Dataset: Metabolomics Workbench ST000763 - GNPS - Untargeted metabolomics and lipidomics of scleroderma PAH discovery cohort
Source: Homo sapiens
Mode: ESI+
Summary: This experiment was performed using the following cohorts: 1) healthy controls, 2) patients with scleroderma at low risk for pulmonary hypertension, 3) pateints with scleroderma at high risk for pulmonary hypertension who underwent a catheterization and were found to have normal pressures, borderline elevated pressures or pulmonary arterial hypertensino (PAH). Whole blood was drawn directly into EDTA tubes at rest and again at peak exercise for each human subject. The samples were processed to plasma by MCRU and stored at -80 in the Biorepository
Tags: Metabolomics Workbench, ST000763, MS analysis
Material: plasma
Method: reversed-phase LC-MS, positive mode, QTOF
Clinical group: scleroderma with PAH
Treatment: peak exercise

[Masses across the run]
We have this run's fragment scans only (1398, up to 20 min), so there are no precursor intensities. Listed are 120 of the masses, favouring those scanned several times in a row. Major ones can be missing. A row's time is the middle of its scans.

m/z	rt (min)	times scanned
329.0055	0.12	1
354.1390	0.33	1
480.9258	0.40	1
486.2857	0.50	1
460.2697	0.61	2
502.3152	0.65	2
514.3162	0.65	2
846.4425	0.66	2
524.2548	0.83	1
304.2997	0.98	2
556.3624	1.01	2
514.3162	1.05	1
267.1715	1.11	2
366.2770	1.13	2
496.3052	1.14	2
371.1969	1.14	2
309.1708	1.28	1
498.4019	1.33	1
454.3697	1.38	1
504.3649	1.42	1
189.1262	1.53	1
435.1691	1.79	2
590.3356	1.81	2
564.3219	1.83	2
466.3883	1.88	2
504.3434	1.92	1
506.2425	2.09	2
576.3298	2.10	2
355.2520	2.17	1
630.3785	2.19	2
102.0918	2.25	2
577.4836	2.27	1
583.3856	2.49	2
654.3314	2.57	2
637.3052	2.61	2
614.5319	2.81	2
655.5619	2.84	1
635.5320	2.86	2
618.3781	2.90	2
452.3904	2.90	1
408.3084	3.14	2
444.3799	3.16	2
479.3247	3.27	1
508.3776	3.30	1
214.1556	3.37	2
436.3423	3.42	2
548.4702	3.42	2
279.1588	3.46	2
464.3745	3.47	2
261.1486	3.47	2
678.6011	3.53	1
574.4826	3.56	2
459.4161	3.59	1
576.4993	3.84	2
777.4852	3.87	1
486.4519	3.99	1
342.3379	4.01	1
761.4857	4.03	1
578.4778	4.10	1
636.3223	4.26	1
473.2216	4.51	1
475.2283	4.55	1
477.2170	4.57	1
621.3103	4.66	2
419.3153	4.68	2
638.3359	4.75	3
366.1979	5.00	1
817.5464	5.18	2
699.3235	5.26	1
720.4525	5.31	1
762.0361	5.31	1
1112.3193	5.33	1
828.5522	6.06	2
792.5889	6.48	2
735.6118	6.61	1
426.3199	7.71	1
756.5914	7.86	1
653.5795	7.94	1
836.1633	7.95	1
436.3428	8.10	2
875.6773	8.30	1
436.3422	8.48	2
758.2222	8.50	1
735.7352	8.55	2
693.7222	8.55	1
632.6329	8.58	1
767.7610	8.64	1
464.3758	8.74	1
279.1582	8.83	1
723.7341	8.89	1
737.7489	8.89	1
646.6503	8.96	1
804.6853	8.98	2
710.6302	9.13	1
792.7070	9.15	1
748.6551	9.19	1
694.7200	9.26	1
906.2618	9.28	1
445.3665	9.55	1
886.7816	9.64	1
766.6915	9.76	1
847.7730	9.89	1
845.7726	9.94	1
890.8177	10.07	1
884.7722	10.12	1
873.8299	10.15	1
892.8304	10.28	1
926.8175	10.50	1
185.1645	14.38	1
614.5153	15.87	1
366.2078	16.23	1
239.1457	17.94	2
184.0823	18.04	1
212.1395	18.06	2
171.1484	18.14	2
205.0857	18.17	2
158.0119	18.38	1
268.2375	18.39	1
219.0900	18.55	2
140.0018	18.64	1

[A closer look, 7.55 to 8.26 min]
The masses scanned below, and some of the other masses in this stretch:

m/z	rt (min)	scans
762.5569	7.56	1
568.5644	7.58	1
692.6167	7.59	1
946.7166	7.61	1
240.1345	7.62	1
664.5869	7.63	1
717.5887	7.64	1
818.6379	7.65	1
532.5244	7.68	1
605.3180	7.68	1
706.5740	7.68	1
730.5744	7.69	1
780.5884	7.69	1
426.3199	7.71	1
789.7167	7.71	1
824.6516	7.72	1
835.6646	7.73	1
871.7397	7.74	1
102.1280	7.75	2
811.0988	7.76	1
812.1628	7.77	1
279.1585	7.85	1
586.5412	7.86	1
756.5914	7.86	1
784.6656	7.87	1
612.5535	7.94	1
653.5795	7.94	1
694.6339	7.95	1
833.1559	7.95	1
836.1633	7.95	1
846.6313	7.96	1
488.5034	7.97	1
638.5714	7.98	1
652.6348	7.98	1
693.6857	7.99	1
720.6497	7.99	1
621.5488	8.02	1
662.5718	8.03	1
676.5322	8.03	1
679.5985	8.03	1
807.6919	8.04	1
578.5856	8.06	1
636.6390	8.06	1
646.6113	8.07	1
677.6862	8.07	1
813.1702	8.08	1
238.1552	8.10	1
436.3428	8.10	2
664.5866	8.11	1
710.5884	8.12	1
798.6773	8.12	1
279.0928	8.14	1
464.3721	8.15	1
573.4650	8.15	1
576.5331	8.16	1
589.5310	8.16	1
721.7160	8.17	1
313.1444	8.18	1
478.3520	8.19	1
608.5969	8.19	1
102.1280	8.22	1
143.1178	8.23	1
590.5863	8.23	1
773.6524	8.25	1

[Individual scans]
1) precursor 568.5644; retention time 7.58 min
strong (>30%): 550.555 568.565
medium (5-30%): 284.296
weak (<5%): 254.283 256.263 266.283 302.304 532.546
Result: C36H73NO3, seen as [M+H]+: Cer 36:0;O2. (ceramide).
Peaks:
- 266.283: C18H36N+
- 284.296: C18H38NO+
- 532.546: C36H70NO+ (loss of 2 H2O)
- 550.555: C36H72NO2+ (loss of H2O)
- 568.565: precursor

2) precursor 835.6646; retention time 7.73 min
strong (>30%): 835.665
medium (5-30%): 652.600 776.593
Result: Lipid SM 42:2;O2 (C47H93N2O6P, [M+Na]+); chains and positions are not fixed. (p = 0.95).
Peaks:
- 652.600: C42H79NNaO2+
- 776.593: C44H84NNaO6P+ (loss of C3H9N)
- 835.665: precursor

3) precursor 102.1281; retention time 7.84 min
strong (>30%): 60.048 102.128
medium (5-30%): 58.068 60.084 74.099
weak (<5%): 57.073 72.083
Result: Best ion formula, uncertain: C6H16N+.

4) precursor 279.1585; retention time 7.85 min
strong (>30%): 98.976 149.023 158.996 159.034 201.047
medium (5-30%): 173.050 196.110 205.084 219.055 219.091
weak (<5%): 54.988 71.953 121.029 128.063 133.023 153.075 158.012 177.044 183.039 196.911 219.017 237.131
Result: Reads as calcium adduct ion (CaC10H27N2O4+). (p = 0.73)

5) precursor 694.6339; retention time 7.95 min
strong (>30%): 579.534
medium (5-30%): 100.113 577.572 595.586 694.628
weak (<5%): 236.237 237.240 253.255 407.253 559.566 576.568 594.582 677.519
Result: Best ion formula, uncertain: C43H84NO5+. (p = 0.70).
Peaks:
- 100.113: C6H14N+
- 577.572: C42H73+
- 579.534: C37H71O4+
- 694.628: precursor

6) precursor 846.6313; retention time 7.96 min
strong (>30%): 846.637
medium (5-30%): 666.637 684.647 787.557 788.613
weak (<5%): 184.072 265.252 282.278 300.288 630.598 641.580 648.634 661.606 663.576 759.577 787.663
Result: C48H90NNaO7P+; most likely C48H90NO7P as [M+Na]+. No structure assigned. (p = 0.88). Likely class: Glycerophospholipids.
Peaks:
- 282.278: C18H36NO+
- 663.576: C45H75O3+
- 788.613: C48H85O6P+•
- 846.637: precursor

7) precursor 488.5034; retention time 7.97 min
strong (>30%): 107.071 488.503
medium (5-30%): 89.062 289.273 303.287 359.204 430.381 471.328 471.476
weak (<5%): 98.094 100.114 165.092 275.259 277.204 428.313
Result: Best ion formula, uncertain: C30H66NO3+. This scan alone may not settle the call. (p = 0.68).
Peaks:
- 107.071: C4H11O3+
- 275.259: C16H35O3+
- 289.273: C17H37O3+
- 471.476: C30H63O3+ (loss of NH3)
- 488.503: precursor
Ranked candidates for C30H62O3 [M+NH4]+:
- 1-[2-(2-tridecoxyethoxy)ethoxy]tridecane, CCCCCCCCCCCCCOCCOCCOCCCCCCCCCCCCC 0.15
- CCCCCCCCCCCCCCCCCCCCCCCCCCOCCOCCO (in silico) 0.07
- none of these 0.78

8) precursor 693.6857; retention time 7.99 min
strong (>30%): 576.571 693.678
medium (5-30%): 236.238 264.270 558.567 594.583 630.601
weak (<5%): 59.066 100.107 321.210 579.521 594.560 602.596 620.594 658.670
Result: Ranked ion formulas (unconfirmed): C44H89N2O3+, score 0.39.

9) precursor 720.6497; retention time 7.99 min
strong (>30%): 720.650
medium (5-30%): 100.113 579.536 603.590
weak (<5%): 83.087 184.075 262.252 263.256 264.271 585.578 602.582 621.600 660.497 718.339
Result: Best ion formula, uncertain: C45H86NO5+.

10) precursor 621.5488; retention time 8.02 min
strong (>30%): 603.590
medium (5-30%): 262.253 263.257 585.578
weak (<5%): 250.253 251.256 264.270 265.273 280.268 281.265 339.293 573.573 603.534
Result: Best ion formula, uncertain: C39H73O5+. Much of the strong signal is not assigned to this ion.

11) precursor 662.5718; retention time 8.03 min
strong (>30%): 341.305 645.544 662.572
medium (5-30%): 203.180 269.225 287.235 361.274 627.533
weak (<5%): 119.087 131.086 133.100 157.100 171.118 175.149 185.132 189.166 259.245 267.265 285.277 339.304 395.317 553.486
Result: The fragments point to diacylglycerol: DG 18:0_20:4, C41H72O5, [M+NH4]+. Double-bond positions are not determined.
Peaks:
- 203.180: C15H23+
- 341.305: C21H41O3+
- 361.274: C23H37O3+
- 627.533: C41H71O4+ (loss of H2O + NH3)
- 645.544: C41H73O5+ (loss of NH3)
- 662.572: precursor

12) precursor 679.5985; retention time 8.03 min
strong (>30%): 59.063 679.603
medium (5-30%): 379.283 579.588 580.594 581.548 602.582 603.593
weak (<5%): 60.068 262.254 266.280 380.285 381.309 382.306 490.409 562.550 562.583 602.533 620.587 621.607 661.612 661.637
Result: The ion is C41H79N2O5+. This ion alone may not settle the call.

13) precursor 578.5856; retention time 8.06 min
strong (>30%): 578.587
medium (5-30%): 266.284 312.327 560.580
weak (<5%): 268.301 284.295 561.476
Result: The ion is C38H76NO2+. (p = 1.00).
Peaks:
- 266.284: C18H36N+
- 268.301: C18H38N+
- 284.295: C18H38NO+
- 312.327: C20H42NO+
- 560.580: C38H74NO+ (loss of H2O)
- 578.587: precursor

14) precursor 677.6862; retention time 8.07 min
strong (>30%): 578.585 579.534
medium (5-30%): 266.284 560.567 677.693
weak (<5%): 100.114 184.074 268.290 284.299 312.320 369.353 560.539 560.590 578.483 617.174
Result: Reads as inorganic or metal-containing ion. (p = 0.80)

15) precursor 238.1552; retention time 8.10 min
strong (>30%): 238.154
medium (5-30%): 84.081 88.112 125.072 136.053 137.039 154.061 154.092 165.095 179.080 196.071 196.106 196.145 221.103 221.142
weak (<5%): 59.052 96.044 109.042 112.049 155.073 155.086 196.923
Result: Best ion formula, uncertain: C12H20N3O2+. This ion alone may not settle the call.

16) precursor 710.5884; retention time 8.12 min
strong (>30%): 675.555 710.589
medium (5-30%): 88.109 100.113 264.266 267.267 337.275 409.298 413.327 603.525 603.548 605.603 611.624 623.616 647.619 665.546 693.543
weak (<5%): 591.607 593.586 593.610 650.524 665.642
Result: The ion is C42H80NO7+. (p = 0.90). Likely class: Glycerolipids.
Peaks:
- 337.275: C21H37O3+
- 413.327: C24H45O5+
- 603.525: C38H69NO4+•
- 675.555: C42H75O6+ (loss of H2O + NH3)
- 710.589: precursor

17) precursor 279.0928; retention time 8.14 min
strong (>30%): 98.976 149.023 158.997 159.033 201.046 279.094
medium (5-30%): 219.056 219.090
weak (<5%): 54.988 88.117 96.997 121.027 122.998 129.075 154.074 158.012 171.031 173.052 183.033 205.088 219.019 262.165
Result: The ion is C18H16OP+. Much of the strong signal is not assigned to this ion.

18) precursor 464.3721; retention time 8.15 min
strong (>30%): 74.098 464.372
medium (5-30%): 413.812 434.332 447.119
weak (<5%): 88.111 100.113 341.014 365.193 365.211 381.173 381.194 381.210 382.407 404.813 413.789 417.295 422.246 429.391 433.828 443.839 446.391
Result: Best ion formula, uncertain: C28H50NO4+. This scan alone may not settle the call. (p = 0.72).
Peaks:
- 74.098: C4H12N+
- 464.372: precursor

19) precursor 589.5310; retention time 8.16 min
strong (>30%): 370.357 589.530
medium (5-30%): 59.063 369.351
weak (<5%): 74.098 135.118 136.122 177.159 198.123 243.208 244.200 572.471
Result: Best ion formula, uncertain: C37H69N2O3+. This ion alone may not settle the call. (p = 0.66).
Peaks:
- 369.351: C27H45+
- 589.530: precursor

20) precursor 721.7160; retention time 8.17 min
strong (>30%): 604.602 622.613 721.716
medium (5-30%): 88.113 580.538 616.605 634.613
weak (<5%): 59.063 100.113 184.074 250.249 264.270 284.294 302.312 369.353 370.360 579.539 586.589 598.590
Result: Small ions: 88.113 C5H14N+. Ranked ion formulas (unconfirmed): C46H93N2O3+, score 0.15.

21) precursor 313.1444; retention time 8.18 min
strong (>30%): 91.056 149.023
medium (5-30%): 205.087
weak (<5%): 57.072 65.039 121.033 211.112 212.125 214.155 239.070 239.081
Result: Likely Benzyl butyl phthalate, CCCCOC(=O)c1ccccc1C(=O)OCc1ccccc1 or a close isomer (C19H20O4, [M+H]+). (p = 0.81). Likely class: Benzene and substituted derivatives.
Peaks:
- 149.023: C8H5O3+
- 205.087: C12H13O3+
Ranked candidates for C19H20O4 [M+H]+:
- Benzyl butyl phthalate, CCCCOC(=O)c1ccccc1C(=O)OCc1ccccc1 0.45
- none of these 0.55

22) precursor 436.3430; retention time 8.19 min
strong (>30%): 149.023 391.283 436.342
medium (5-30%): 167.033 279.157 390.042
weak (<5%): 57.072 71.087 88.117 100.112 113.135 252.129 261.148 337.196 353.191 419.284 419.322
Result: C26H46NO4+; most likely C26H42O4 as [M+NH4]+. No structure assigned. (p = 0.82). Likely class: Benzene and substituted derivatives. This scan alone may not settle the call.
Peaks:
- 149.023: C8H5O3+
- 391.283: C24H39O4+ (loss of C2H7N)
- 436.342: precursor

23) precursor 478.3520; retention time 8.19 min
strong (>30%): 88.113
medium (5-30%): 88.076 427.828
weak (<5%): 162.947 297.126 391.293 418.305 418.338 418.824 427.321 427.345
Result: Ranked ion formulas (unconfirmed): C28H48NO5+, score 0.52. If right, neutral C28H47NO5, [M+H]+. If C28H48NO5+: fragment formulas: 88.113 C5H14N+, 88.076 C4H10NO+.

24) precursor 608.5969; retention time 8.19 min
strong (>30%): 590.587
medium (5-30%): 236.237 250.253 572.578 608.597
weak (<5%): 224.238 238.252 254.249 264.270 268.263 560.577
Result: A weak lead: Cer 39:1;O2, C39H77NO3, [M+H]+. (p = 0.62).
Peaks:
- 236.237: C16H30N+
- 250.253: C17H32N+
- 254.249: C16H32NO+
- 572.578: C39H74NO+ (loss of 2 H2O)
- 590.587: C39H76NO2+ (loss of H2O)
- 608.597: precursor

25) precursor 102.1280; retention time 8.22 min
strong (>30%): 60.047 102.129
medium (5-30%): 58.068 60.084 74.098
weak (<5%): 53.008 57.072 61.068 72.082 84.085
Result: Best ion formula, uncertain: C6H16N+.

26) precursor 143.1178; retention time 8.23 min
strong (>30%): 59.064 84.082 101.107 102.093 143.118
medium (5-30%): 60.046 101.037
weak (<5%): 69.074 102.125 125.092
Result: Best ion formula, uncertain: C7H15N2O+. This ion alone may not settle the call.

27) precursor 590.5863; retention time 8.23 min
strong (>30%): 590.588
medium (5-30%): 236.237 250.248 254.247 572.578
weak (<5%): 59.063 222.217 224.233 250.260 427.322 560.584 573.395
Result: Elutes with scan 24, and the two masses fit one molecule, C39H77NO3, as [M+H]+ there and [M+H-H2O]+ here. A weak lead: Cer 39:1;O2, C39H77NO3, [M+H-H2O]+. This scan alone may not settle the call. (p = 0.52).
Peaks:
- 236.237: C16H30N+
- 572.578: C39H74NO+ (loss of H2O)
- 590.588: precursor

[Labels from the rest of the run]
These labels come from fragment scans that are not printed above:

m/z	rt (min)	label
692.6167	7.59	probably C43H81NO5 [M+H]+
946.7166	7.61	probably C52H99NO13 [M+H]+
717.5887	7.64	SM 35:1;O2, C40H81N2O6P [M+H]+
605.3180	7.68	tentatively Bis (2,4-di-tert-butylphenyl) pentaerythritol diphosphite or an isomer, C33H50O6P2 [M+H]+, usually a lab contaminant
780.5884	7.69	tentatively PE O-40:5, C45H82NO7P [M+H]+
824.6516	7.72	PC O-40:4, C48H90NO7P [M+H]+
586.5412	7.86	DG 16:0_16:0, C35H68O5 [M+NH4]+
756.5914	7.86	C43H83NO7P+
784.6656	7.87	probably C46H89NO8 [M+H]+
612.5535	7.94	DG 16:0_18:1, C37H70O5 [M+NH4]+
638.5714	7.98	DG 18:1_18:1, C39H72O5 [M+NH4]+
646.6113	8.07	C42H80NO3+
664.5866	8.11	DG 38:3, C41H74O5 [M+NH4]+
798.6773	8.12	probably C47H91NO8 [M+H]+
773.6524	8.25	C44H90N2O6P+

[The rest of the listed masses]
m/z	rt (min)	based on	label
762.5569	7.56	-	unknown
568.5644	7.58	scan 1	putatively Cer 36:0;O2, C36H73NO3 [M+H]+
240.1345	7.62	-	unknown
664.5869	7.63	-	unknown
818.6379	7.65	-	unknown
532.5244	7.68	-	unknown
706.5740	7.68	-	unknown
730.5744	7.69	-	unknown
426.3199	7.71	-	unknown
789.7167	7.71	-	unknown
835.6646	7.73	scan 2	SM 42:2;O2, C47H93N2O6P [M+Na]+
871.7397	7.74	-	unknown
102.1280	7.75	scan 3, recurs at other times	tentatively C6H16N+ (perhaps background, or a peak's tail)
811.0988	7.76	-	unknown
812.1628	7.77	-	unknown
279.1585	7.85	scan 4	probably a calcium adduct ion
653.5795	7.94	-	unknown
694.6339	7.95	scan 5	tentatively C43H84NO5+
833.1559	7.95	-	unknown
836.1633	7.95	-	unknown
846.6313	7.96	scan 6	probably C48H90NO7P [M+Na]+
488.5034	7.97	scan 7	tentatively C30H66NO3+
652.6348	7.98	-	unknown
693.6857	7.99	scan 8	unknown
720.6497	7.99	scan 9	tentatively C45H86NO5+
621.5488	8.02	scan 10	tentatively C39H73O5+ (the spectrum may be mixed)
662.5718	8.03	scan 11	DG 18:0_20:4, C41H72O5 [M+NH4]+
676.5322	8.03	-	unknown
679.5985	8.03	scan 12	probably C41H79N2O5+
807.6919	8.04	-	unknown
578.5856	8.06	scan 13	C38H76NO2+
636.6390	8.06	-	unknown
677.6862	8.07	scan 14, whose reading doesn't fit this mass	unknown
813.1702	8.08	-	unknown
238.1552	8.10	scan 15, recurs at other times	tentatively C12H20N3O2+ (perhaps background, or a peak's tail)
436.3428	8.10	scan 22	probably C26H42O4 [M+NH4]+
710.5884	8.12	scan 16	C42H80NO7+
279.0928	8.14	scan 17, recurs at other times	probably C18H16OP+ (the spectrum may be mixed) (perhaps background, or a peak's tail)
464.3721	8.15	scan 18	tentatively C28H50NO4+
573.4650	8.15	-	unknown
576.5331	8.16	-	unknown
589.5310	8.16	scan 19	tentatively C37H69N2O3+
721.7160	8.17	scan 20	unknown
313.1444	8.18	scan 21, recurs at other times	likely Benzyl butyl phthalate or an isomer, C19H20O4 [M+H]+, usually a lab contaminant (perhaps background, or a peak's tail)
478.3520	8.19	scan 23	unknown
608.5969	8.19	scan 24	tentatively Cer 39:1;O2, C39H77NO3 [M+H]+
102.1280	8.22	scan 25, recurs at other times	tentatively C6H16N+ (perhaps background, or a peak's tail)
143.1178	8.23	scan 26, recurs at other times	tentatively C7H15N2O+ (perhaps background, or a peak's tail)
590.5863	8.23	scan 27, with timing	probably [M+H-H2O]+ of the molecule that gives 608.5969 (tentatively Cer 39:1;O2)

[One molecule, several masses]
- At 8.19 min, 2 masses probably come from one molecule, tentatively Cer 39:1;O2 (C39H77NO3): 608.5969 [M+H]+ and 590.5863 [M+H-H2O]+.